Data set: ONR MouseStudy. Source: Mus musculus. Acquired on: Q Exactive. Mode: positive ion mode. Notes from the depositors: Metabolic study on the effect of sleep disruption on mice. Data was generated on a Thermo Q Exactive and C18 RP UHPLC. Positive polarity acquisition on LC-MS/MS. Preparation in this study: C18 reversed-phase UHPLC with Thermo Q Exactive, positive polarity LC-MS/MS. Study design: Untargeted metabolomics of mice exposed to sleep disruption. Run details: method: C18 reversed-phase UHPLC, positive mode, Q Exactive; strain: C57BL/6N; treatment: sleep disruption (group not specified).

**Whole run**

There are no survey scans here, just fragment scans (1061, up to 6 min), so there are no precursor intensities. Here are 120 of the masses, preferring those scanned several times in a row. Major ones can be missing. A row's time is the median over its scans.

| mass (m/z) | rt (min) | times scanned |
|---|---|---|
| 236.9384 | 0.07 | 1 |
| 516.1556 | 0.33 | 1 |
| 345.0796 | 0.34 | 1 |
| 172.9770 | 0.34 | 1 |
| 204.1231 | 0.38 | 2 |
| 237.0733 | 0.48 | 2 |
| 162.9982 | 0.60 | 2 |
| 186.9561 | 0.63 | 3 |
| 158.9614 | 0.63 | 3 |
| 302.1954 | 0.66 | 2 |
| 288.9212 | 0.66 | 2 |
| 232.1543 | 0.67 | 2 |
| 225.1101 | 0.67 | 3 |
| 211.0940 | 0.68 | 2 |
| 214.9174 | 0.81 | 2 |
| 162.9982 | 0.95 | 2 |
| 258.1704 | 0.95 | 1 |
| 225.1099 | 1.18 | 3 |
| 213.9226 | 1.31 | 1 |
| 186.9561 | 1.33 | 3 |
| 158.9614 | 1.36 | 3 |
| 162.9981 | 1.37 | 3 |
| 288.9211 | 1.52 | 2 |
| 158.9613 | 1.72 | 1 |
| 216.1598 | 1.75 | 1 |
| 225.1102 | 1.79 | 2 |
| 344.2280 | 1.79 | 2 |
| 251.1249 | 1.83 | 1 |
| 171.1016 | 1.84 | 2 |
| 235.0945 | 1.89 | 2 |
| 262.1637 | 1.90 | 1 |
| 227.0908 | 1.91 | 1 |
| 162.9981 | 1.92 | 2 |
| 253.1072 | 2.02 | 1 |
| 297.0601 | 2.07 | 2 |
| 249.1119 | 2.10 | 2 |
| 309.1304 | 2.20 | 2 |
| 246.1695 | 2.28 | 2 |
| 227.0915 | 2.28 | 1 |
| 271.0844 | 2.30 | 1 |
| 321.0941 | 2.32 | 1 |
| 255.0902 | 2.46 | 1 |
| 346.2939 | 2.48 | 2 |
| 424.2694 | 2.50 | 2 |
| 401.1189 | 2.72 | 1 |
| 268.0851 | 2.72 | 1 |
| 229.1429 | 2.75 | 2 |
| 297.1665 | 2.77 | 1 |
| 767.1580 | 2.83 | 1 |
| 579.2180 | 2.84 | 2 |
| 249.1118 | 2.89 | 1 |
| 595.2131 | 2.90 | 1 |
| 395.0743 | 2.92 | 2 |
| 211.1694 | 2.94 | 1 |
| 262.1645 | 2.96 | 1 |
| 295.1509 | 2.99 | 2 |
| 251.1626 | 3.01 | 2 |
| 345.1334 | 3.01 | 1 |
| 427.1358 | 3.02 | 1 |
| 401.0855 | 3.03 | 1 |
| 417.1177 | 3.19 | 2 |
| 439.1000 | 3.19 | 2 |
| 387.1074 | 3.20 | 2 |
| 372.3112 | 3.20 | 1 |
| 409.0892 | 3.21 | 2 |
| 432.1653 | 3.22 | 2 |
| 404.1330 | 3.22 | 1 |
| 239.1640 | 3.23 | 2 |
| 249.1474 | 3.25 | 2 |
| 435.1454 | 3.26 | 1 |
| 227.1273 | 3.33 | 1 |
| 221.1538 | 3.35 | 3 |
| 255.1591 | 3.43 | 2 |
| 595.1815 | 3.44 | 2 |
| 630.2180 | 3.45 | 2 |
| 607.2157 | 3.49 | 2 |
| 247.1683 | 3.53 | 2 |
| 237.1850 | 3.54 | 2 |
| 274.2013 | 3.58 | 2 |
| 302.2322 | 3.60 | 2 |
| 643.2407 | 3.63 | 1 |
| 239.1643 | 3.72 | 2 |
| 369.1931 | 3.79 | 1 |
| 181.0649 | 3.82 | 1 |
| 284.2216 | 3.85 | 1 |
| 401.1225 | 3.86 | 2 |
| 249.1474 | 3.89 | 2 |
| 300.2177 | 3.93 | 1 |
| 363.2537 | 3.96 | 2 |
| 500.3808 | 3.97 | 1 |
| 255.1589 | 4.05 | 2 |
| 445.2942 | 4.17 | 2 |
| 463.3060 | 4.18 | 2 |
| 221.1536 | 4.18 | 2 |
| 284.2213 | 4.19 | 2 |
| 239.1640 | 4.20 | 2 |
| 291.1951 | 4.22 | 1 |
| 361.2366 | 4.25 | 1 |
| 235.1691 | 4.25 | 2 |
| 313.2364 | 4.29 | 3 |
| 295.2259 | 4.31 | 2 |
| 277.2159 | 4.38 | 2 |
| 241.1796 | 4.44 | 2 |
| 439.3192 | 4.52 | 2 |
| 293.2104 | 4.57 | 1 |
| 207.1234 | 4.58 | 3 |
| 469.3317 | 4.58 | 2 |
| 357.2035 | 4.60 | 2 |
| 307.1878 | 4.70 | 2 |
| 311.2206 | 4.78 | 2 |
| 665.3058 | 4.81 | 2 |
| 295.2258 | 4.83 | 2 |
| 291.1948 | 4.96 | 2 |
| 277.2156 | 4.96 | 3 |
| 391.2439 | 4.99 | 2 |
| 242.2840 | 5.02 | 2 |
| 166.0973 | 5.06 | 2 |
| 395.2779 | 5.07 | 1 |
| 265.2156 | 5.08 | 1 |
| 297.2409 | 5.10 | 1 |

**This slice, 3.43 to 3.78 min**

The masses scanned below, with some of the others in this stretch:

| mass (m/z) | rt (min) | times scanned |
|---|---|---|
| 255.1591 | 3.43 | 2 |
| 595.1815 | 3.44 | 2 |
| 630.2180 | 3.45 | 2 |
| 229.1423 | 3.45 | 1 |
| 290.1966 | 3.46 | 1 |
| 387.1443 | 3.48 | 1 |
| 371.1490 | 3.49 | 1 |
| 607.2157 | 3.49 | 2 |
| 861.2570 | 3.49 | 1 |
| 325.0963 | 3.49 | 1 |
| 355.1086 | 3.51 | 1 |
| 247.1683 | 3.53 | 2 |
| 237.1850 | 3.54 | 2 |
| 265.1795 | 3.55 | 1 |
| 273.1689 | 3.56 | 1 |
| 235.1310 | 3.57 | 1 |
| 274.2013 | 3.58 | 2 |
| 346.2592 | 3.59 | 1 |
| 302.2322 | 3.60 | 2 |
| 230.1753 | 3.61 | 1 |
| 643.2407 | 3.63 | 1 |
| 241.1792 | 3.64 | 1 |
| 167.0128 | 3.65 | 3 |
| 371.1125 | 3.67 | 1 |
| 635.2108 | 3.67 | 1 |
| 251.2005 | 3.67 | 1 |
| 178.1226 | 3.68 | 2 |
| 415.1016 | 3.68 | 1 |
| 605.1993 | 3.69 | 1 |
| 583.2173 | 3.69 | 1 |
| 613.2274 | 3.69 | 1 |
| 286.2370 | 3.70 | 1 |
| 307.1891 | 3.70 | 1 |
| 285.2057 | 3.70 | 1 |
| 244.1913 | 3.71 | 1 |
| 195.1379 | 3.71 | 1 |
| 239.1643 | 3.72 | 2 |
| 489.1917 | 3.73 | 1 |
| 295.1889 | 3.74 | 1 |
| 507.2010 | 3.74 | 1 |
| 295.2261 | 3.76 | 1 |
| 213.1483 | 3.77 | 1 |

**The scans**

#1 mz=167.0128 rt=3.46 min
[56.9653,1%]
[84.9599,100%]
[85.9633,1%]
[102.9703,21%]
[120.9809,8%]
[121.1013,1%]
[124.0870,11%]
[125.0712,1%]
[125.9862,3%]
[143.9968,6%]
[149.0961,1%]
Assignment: Reads as inorganic or metal-containing ion. Confidence 0.80.

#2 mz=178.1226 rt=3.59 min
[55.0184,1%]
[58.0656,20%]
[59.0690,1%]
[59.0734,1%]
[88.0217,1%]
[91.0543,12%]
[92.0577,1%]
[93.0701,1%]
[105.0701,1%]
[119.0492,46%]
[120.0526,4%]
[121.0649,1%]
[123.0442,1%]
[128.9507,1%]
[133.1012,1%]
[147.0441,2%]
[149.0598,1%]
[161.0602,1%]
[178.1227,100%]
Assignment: The ion is C11H16NO+. Confidence 1.00. Likely class: Benzene and substituted derivatives.
Peaks: 58.0656 = C3H8N+ (C8H8O lost); 91.0543 = C7H7+ (C4H9NO lost); 119.0492 = C8H7O+ (C3H9N lost); 178.1227 = precursor
Ranked candidates for C11H16NO [M]+: (3-formylphenyl)methyl-trimethylazanium, C[N+](C)(C)Cc1cccc(C=O)c1, p=34%; (2-formylphenyl)methyl-trimethylazanium, C[N+](C)(C)Cc1ccccc1C=O, p=27%; trimethyl(phenacyl)azanium, C[N+](C)(C)CC(=O)c1ccccc1, p=16%; (4-formylphenyl)methyl-trimethylazanium, C[N+](C)(C)Cc1ccc(C=O)cc1, p=4%; something else, p=19%

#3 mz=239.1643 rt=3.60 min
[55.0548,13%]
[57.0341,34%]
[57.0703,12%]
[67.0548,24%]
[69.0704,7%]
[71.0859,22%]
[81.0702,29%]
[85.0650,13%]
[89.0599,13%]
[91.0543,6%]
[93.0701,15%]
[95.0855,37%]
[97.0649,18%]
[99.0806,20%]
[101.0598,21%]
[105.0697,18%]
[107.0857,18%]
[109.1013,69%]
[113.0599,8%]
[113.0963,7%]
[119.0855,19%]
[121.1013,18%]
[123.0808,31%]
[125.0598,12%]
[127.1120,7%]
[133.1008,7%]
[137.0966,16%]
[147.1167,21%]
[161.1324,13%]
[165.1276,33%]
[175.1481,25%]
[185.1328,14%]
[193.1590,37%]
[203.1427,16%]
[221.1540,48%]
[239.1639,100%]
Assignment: The ion is C14H23O3+. Confidence 1.00.
Peaks: 55.0548 = C4H7+ (C10H16O3 lost); 57.0341 = C3H5O+ (C11H18O2 lost); 57.0703 = C4H9+ (C10H14O3 lost); 67.0548 = C5H7+ (C9H16O3 lost); 69.0704 = C5H9+ (C9H14O3 lost); 71.0859 = C5H11+ (C9H12O3 lost); 81.0702 = C6H9+ (C8H14O3 lost); 85.0650 = C5H9O+ (C9H14O2 lost); 91.0543 = C7H7+ (C7H16O3 lost); 93.0701 = C7H9+ (C7H14O3 lost); 95.0855 = C7H11+ (C7H12O3 lost); 97.0649 = C6H9O+ (C8H14O2 lost); 99.0806 = C6H11O+ (C8H12O2 lost); 101.0598 = C5H9O2+ (C9H14O lost); 105.0697 = C8H9+ (C6H14O3 lost); 107.0857 = C8H11+ (C6H12O3 lost); 109.1013 = C8H13+ (C6H10O3 lost); 113.0599 = C6H9O2+ (C8H14O lost); 113.0963 = C7H13O+ (C7H10O2 lost); 119.0855 = C9H11+ (C5H12O3 lost); 121.1013 = C9H13+ (C5H10O3 lost); 123.0808 = C8H11O+ (C6H12O2 lost); 125.0598 = C7H9O2+ (C7H14O lost); 127.1120 = C8H15O+ (C6H8O2 lost); 133.1008 = C10H13+ (C4H10O3 lost); 137.0966 = C9H13O+ (C5H10O2 lost); 147.1167 = C11H15+ (C3H8O3 lost); 161.1324 = C12H17+ (C2H6O3 lost); 165.1276 = C11H17O+ (C3H6O2 lost); 175.1481 = C13H19+ (CH2O2 + H2O lost); 185.1328 = C14H17+ (3 H2O lost); 193.1590 = C13H21O+ (CH2O2 lost); 203.1427 = C14H19O+ (2 H2O lost); 221.1540 = C14H21O2+ (H2O lost); 239.1639 = precursor

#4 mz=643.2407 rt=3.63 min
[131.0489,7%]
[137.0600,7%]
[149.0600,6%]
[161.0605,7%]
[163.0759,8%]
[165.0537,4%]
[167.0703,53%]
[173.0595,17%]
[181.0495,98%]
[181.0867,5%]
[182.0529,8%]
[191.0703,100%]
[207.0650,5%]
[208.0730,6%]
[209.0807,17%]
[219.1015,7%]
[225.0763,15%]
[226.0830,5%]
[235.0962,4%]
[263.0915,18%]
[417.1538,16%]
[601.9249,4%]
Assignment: Formula C33H38O13, ion [M+H]+. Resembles HDPP-syringaresinol (COc1cc(C(=O)C(CO)Oc2c(OC)cc(C3OCC4C(c5cc(OC)c(O)c(OC)c5)OCC34)cc2OC)cc(OC)c1O) but not peak for peak; possibly an isomer.
Peaks: 131.0489 = C9H7O+; 137.0600 = C8H9O2+; 149.0600 = C9H9O2+; 161.0605 = C10H9O2+; 163.0759 = C10H11O2+; 165.0537 = C9H9O3+; 167.0703 = C9H11O3+; 173.0595 = C11H9O2+; 181.0495 = C9H9O4+; 191.0703 = C11H11O3+; 207.0650 = C11H11O4+; 209.0807 = C11H13O4+; 219.1015 = C13H15O3+; 225.0763 = C11H13O5+; 235.0962 = C13H15O4+; 263.0915 = C14H15O5+; 417.1538 = C22H25O8+

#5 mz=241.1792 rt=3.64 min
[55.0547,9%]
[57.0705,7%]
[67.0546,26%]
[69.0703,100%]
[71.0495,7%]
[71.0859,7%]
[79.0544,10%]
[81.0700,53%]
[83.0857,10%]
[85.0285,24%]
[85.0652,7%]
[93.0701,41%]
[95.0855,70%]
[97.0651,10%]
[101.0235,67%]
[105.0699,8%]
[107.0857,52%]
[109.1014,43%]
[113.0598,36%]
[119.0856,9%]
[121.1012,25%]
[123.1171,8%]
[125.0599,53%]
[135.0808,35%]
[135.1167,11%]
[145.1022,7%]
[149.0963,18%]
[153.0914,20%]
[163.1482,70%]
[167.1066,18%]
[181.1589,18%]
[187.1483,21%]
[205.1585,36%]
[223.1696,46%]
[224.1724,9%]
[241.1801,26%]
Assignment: The ion is C14H25O3+. Confidence 0.99.
Peaks: 55.0547 = C4H7+ (C10H18O3 lost); 57.0705 = C4H9+ (C10H16O3 lost); 67.0546 = C5H7+ (C9H18O3 lost); 69.0703 = C5H9+ (C9H16O3 lost); 71.0495 = C4H7O+ (C10H18O2 lost); 71.0859 = C5H11+ (C9H14O3 lost); 79.0544 = C6H7+ (C8H18O3 lost); 81.0700 = C6H9+ (C8H16O3 lost); 83.0857 = C6H11+ (C8H14O3 lost); 85.0285 = C4H5O2+ (C10H20O lost); 85.0652 = C5H9O+ (C9H16O2 lost); 93.0701 = C7H9+ (C7H16O3 lost); 95.0855 = C7H11+ (C7H14O3 lost); 97.0651 = C6H9O+ (C8H16O2 lost); 101.0235 = C4H5O3+ (C10H20 lost); 105.0699 = C8H9+; 107.0857 = C8H11+ (C6H14O3 lost); 109.1014 = C8H13+ (C6H12O3 lost); 113.0598 = C6H9O2+ (C8H16O lost); 119.0856 = C9H11+; 121.1012 = C9H13+ (C5H12O3 lost); 123.1171 = C9H15+ (C5H10O3 lost); 125.0599 = C7H9O2+ (C7H16O lost); 135.1167 = C10H15+ (C4H10O3 lost); 145.1022 = C11H13+; 153.0914 = C9H13O2+ (C5H12O lost); 163.1482 = C12H19+ (C2H6O3 lost); 167.1066 = C10H15O2+ (C4H10O lost); 181.1589 = C12H21O+ (C2H4O2 lost); 187.1483 = C14H19+ (3 H2O lost); 205.1585 = C14H21O+ (2 H2O lost); 223.1696 = C14H23O2+ (H2O lost); 241.1801 = precursor

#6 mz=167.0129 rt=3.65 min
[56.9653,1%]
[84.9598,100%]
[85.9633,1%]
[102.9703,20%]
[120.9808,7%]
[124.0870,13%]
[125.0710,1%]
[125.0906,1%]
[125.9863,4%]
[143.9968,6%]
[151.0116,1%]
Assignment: Reads as inorganic or metal-containing ion. Confidence 0.80.

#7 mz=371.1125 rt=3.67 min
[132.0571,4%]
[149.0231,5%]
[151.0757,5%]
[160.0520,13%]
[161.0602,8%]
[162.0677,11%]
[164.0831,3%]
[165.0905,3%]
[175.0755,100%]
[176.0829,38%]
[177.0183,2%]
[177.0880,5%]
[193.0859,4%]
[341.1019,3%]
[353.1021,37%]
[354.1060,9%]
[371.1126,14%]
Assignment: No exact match. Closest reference: Moluccanin, COc1cc(C2Oc3cc4oc(=O)ccc4cc3OC2CO)cc(OC)c1O ([M+H]+ 387.1074), shifted by -15.9949 (-O). Ion C20H19O7+, neutral C20H18O7. Treat the relationship as a lead only.
Peaks: 149.0231 = C8H5O3+; 151.0757 = C9H11O2+; 160.0520 = C10H8O2+•; 161.0602 = C10H9O2+; 162.0677 = C10H10O2+•; 175.0755 = C11H11O2+ (C9H8O5 lost); 176.0829 = C11H12O2+•; 341.1019 = C19H17O6+ (CH2O lost); 353.1021 = C20H17O6+ (H2O lost); 371.1126 = precursor

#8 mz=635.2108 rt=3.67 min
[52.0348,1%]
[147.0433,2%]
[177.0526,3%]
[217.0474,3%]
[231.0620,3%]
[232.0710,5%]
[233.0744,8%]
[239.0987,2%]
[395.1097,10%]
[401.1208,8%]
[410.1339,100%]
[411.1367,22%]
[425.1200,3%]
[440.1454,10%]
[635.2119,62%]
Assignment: Ion C32H36NaO12+, likely [M+Na]+ of C32H36O12; structure open. Confidence 0.85.
Peaks: 395.1097 = C20H20NaO7+; 635.2119 = precursor

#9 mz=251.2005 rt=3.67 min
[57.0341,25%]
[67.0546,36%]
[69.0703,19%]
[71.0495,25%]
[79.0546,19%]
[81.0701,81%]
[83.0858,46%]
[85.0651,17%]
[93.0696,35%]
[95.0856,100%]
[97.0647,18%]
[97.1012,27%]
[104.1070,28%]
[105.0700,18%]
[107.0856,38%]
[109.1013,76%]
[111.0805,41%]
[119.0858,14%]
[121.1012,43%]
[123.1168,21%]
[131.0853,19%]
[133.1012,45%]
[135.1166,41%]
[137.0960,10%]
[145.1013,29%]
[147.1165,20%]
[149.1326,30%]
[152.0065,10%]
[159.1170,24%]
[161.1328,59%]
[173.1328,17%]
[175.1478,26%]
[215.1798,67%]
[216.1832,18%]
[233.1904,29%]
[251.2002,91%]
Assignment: The ion is C16H27O2+. Confidence 1.00.
Peaks: 57.0341 = C3H5O+ (C13H22O lost); 67.0546 = C5H7+ (C11H20O2 lost); 69.0703 = C5H9+ (C11H18O2 lost); 71.0495 = C4H7O+ (C12H20O lost); 79.0546 = C6H7+ (C10H20O2 lost); 81.0701 = C6H9+ (C10H18O2 lost); 83.0858 = C6H11+ (C10H16O2 lost); 85.0651 = C5H9O+ (C11H18O lost); 93.0696 = C7H9+ (C9H18O2 lost); 95.0856 = C7H11+ (C9H16O2 lost); 97.0647 = C6H9O+ (C10H18O lost); 97.1012 = C7H13+ (C9H14O2 lost); 105.0700 = C8H9+ (C8H18O2 lost); 107.0856 = C8H11+ (C8H16O2 lost); 109.1013 = C8H13+ (C8H14O2 lost); 111.0805 = C7H11O+ (C9H16O lost); 119.0858 = C9H11+ (C7H16O2 lost); 121.1012 = C9H13+ (C7H14O2 lost); 123.1168 = C9H15+ (C7H12O2 lost); 131.0853 = C10H11+; 133.1012 = C10H13+ (C6H14O2 lost); 135.1166 = C10H15+ (C6H12O2 lost); 137.0960 = C9H13O+ (C7H14O lost); 147.1165 = C11H15+ (C5H12O2 lost); 149.1326 = C11H17+ (C5H10O2 lost); 161.1328 = C12H17+ (C4H10O2 lost); 173.1328 = C13H17+; 175.1478 = C13H19+ (C3H8O2 lost); 215.1798 = C16H23+ (2 H2O lost); 233.1904 = C16H25O+ (H2O lost); 251.2002 = precursor

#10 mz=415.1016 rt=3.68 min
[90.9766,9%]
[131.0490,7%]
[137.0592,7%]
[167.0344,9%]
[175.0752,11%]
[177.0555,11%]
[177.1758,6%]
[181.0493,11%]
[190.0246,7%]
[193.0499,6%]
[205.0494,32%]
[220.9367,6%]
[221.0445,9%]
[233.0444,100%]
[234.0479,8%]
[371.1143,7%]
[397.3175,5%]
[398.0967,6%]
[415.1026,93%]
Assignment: Best ion formula, uncertain: C21H19O9+. Confidence 0.61.
Peaks: 131.0490 = C9H7O+; 137.0592 = C8H9O2+; 167.0344 = C8H7O4+; 175.0752 = C11H11O2+; 177.0555 = C10H9O3+; 181.0493 = C9H9O4+; 193.0499 = C10H9O4+; 205.0494 = C11H9O4+; 221.0445 = C11H9O5+ (C10H10O4 lost); 233.0444 = C12H9O5+ (C9H10O4 lost); 371.1143 = C20H19O7+ (CO2 lost); 415.1026 = precursor

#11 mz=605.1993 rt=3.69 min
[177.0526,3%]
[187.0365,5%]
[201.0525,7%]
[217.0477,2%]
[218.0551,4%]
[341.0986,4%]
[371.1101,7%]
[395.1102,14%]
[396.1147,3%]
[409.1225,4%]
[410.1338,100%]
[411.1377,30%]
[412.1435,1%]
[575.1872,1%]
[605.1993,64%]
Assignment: Ion C31H34NaO11+, likely [M+Na]+ of C31H34O11; structure open. Confidence 0.96.
Peaks: 187.0365 = C9H8NaO3+; 201.0525 = C10H10NaO3+; 341.0986 = C17H18NaO6+; 371.1101 = C18H20NaO7+; 605.1993 = precursor

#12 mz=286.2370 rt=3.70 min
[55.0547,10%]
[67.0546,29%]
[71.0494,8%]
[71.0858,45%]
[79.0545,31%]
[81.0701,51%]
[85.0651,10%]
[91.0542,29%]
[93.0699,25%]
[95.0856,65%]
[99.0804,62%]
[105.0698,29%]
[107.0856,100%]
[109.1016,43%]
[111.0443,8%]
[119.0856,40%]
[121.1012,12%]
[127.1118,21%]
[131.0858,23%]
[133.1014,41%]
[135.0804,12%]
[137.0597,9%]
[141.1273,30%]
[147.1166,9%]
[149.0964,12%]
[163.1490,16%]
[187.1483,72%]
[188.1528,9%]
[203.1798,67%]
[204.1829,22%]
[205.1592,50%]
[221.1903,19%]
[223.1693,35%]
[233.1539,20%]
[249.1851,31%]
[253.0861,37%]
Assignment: Best ion formula, uncertain: C16H32NO3+. Confidence 0.59.
Peaks: 55.0547 = C4H7+; 67.0546 = C5H7+; 71.0494 = C4H7O+; 71.0858 = C5H11+; 79.0545 = C6H7+; 81.0701 = C6H9+; 85.0651 = C5H9O+; 91.0542 = C7H7+; 93.0699 = C7H9+; 95.0856 = C7H11+ (C9H21NO3 lost); 99.0804 = C6H11O+ (C10H21NO2 lost); 105.0698 = C8H9+; 107.0856 = C8H11+; 109.1016 = C8H13+ (C8H19NO3 lost); 111.0443 = C6H7O2+; 119.0856 = C9H11+; 121.1012 = C9H13+; 127.1118 = C8H15O+ (C8H17NO2 lost); 131.0858 = C10H11+; 133.1014 = C10H13+; 135.0804 = C9H11O+; 137.0597 = C8H9O2+; 141.1273 = C9H17O+ (C7H15NO2 lost); 147.1166 = C11H15+; 149.0964 = C10H13O+; 187.1483 = C14H19+; 203.1798 = C15H23+; 205.1592 = C14H21O+; 221.1903 = C15H25O+; 223.1693 = C14H23O2+

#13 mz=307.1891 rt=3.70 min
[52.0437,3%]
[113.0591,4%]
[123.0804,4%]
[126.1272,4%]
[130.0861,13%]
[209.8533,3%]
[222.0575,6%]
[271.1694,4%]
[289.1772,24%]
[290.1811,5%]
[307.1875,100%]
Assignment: Ranked ion formulas (unconfirmed): C13H28ClN4O2+, score 0.12. Precursor loses 2 H2O to 271.1694. Small ions: 126.1272 C8H16N+.

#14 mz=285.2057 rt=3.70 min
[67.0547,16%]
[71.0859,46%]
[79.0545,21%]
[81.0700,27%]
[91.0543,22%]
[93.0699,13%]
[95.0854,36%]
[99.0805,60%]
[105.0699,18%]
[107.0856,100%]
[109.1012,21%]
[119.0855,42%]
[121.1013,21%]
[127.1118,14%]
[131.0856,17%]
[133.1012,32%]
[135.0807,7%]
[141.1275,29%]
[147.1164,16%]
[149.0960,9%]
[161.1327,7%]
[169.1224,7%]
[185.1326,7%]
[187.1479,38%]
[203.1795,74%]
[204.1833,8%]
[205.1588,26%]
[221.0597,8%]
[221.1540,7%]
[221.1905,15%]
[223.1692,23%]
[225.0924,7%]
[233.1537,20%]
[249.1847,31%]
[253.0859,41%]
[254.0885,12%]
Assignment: Ion C16H29O4+, likely [M+H]+ of C16H28O4; structure open. Confidence 0.78.
Peaks: 67.0547 = C5H7+; 71.0859 = C5H11+; 79.0545 = C6H7+; 81.0700 = C6H9+; 91.0543 = C7H7+; 93.0699 = C7H9+ (C9H20O4 lost); 95.0854 = C7H11+ (C9H18O4 lost); 99.0805 = C6H11O+ (C10H18O3 lost); 105.0699 = C8H9+; 107.0856 = C8H11+ (C8H18O4 lost); 109.1012 = C8H13+ (C8H16O4 lost); 119.0855 = C9H11+; 121.1013 = C9H13+ (C7H16O4 lost); 127.1118 = C8H15O+ (C8H14O3 lost); 131.0856 = C10H11+; 133.1012 = C10H13+; 135.0807 = C9H11O+; 141.1275 = C9H17O+ (C7H12O3 lost); 147.1164 = C11H15+; 149.0960 = C10H13O+; 169.1224 = C10H17O2+ (C6H12O2 lost); 185.1326 = C14H17+; 187.1479 = C14H19+; 203.1795 = C15H23+; 205.1588 = C14H21O+; 221.1540 = C14H21O2+; 221.1905 = C15H25O+ (CH2O2 + H2O lost); 223.1692 = C14H23O2+ (C2H6O2 lost); 233.1537 = C15H21O2+; 249.1847 = C16H25O2+ (2 H2O lost)

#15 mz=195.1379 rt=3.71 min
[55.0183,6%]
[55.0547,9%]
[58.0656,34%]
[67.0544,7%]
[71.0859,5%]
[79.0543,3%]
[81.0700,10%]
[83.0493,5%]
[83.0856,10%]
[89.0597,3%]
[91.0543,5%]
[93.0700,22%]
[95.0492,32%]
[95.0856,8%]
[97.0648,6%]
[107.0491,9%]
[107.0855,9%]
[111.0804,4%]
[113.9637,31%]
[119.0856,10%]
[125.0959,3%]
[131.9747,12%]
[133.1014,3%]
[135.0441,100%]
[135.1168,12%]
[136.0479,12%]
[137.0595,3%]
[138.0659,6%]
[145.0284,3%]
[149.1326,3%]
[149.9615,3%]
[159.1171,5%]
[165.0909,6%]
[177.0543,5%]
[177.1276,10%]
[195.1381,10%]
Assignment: Ion C12H19O2+, likely [M+H]+ of C12H18O2; structure open.

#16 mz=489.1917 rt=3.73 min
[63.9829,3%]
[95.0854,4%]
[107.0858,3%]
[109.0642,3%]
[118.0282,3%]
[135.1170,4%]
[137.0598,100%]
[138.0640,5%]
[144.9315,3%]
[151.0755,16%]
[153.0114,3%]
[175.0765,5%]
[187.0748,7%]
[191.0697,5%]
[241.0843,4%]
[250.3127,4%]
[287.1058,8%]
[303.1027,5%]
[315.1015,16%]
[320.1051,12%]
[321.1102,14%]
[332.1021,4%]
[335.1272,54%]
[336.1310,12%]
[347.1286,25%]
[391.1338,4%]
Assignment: Best ion formula, uncertain: C29H29O7+. Confidence 0.77.
Peaks: 135.1170 = C10H15+; 137.0598 = C8H9O2+; 151.0755 = C9H11O2+; 175.0765 = C11H11O2+; 187.0748 = C12H11O2+; 191.0697 = C11H11O3+; 287.1058 = C20H15O2+; 303.1027 = C20H15O3+ (C9H14O4 lost); 315.1015 = C21H15O3+ (C8H14O4 lost); 320.1051 = C20H16O4+•; 321.1102 = C20H17O4+ (C9H12O3 lost); 335.1272 = C21H19O4+ (C8H10O3 lost); 347.1286 = C22H19O4+ (C7H10O3 lost)

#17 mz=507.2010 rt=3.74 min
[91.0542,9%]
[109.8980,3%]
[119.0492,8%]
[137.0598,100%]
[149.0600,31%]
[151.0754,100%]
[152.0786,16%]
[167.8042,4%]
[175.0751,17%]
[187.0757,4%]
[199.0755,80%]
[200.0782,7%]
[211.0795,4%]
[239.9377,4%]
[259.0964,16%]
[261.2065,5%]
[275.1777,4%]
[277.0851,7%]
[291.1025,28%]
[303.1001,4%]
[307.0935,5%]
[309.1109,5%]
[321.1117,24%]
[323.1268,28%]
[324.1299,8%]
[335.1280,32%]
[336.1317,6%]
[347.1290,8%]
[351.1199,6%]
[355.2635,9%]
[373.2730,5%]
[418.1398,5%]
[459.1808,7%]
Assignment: Ion C29H31O8+, likely [M+H]+ of C29H30O8; structure open. Confidence 0.77.
Peaks: 91.0542 = C7H7+; 119.0492 = C8H7O+; 137.0598 = C8H9O2+; 149.0600 = C9H9O2+; 151.0754 = C9H11O2+; 175.0751 = C11H11O2+; 187.0757 = C12H11O2+; 199.0755 = C13H11O2+; 259.0964 = C15H15O4+; 277.0851 = C18H13O3+; 291.1025 = C19H15O3+; 303.1001 = C20H15O3+; 309.1109 = C19H17O4+ (C10H14O4 lost); 321.1117 = C20H17O4+ (C9H14O4 lost); 323.1268 = C20H19O4+ (C9H12O4 lost); 335.1280 = C21H19O4+ (C8H12O4 lost); 347.1290 = C22H19O4+ (C7H12O4 lost); 459.1808 = C28H27O6+ (CH4O2 lost)

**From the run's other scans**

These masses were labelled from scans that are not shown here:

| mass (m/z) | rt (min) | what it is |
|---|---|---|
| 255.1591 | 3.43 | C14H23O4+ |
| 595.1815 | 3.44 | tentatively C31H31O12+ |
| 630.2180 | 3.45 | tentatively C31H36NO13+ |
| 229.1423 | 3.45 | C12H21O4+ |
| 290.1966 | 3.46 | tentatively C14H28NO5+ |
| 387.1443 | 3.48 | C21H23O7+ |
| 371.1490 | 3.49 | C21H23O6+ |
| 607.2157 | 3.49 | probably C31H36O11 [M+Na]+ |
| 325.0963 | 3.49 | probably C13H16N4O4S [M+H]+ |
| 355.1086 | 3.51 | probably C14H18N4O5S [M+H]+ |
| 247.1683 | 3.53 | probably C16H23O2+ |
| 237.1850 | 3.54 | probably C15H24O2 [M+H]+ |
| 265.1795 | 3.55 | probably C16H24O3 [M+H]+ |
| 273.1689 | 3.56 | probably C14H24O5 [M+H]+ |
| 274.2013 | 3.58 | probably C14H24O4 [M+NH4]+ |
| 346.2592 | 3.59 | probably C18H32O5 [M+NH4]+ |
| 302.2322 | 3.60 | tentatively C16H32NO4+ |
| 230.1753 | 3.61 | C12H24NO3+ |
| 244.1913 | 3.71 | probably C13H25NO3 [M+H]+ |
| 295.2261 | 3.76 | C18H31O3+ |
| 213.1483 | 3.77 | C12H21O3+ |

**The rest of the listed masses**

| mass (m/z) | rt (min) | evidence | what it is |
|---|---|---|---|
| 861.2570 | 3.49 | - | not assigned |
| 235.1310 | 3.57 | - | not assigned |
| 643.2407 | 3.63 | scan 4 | tentatively HDPP-syringaresinol or an isomer, C33H38O13 [M+H]+ |
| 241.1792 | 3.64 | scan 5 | C14H25O3+ |
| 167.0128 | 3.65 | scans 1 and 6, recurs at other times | probably an inorganic or metal-containing ion (perhaps background, or a peak's tail) |
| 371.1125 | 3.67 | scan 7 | probably C20H18O7 [M+H]+ |
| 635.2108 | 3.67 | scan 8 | probably C32H36O12 [M+Na]+ |
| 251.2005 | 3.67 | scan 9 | C16H27O2+ |
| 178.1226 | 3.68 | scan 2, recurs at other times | C11H16NO+ (perhaps background, or a peak's tail) |
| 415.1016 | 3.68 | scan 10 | tentatively C21H19O9+ |
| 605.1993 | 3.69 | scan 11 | probably C31H34O11 [M+Na]+ |
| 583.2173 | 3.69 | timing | probably [M+H]+ of the molecule that gives 605.1993 (C31H34O11) |
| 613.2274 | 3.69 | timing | probably [M+H]+ of the molecule that gives 635.2108 (C32H36O12) |
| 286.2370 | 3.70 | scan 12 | tentatively C16H32NO3+ |
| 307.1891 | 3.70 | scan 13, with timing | probably [M+Na]+ of the molecule that gives 285.2057 (C16H28O4) |
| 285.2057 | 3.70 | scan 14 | probably C16H28O4 [M+H]+ |
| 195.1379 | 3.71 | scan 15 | probably C12H18O2 [M+H]+ |
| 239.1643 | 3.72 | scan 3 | C14H23O3+ |
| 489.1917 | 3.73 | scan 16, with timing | probably [M+H-H2O]+ of the molecule that gives 507.2010 (C29H30O8) |
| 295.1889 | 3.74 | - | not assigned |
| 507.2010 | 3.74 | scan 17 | probably C29H30O8 [M+H]+ |

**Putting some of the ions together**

- At 3.67 min, 2 masses probably come from one molecule, C32H36O12: 635.2108 [M+Na]+ and 613.2274 [M+H]+.
- At 3.69 min, 2 masses probably come from one molecule, C31H34O11: 605.1993 [M+Na]+ and 583.2173 [M+H]+.
- At 3.70 min, 2 masses probably come from one molecule, C16H28O4: 285.2057 [M+H]+ and 307.1891 [M+Na]+.
- At 3.74 min, 2 masses probably come from one molecule, C29H30O8: 507.2010 [M+H]+ and 489.1917 [M+H-H2O]+.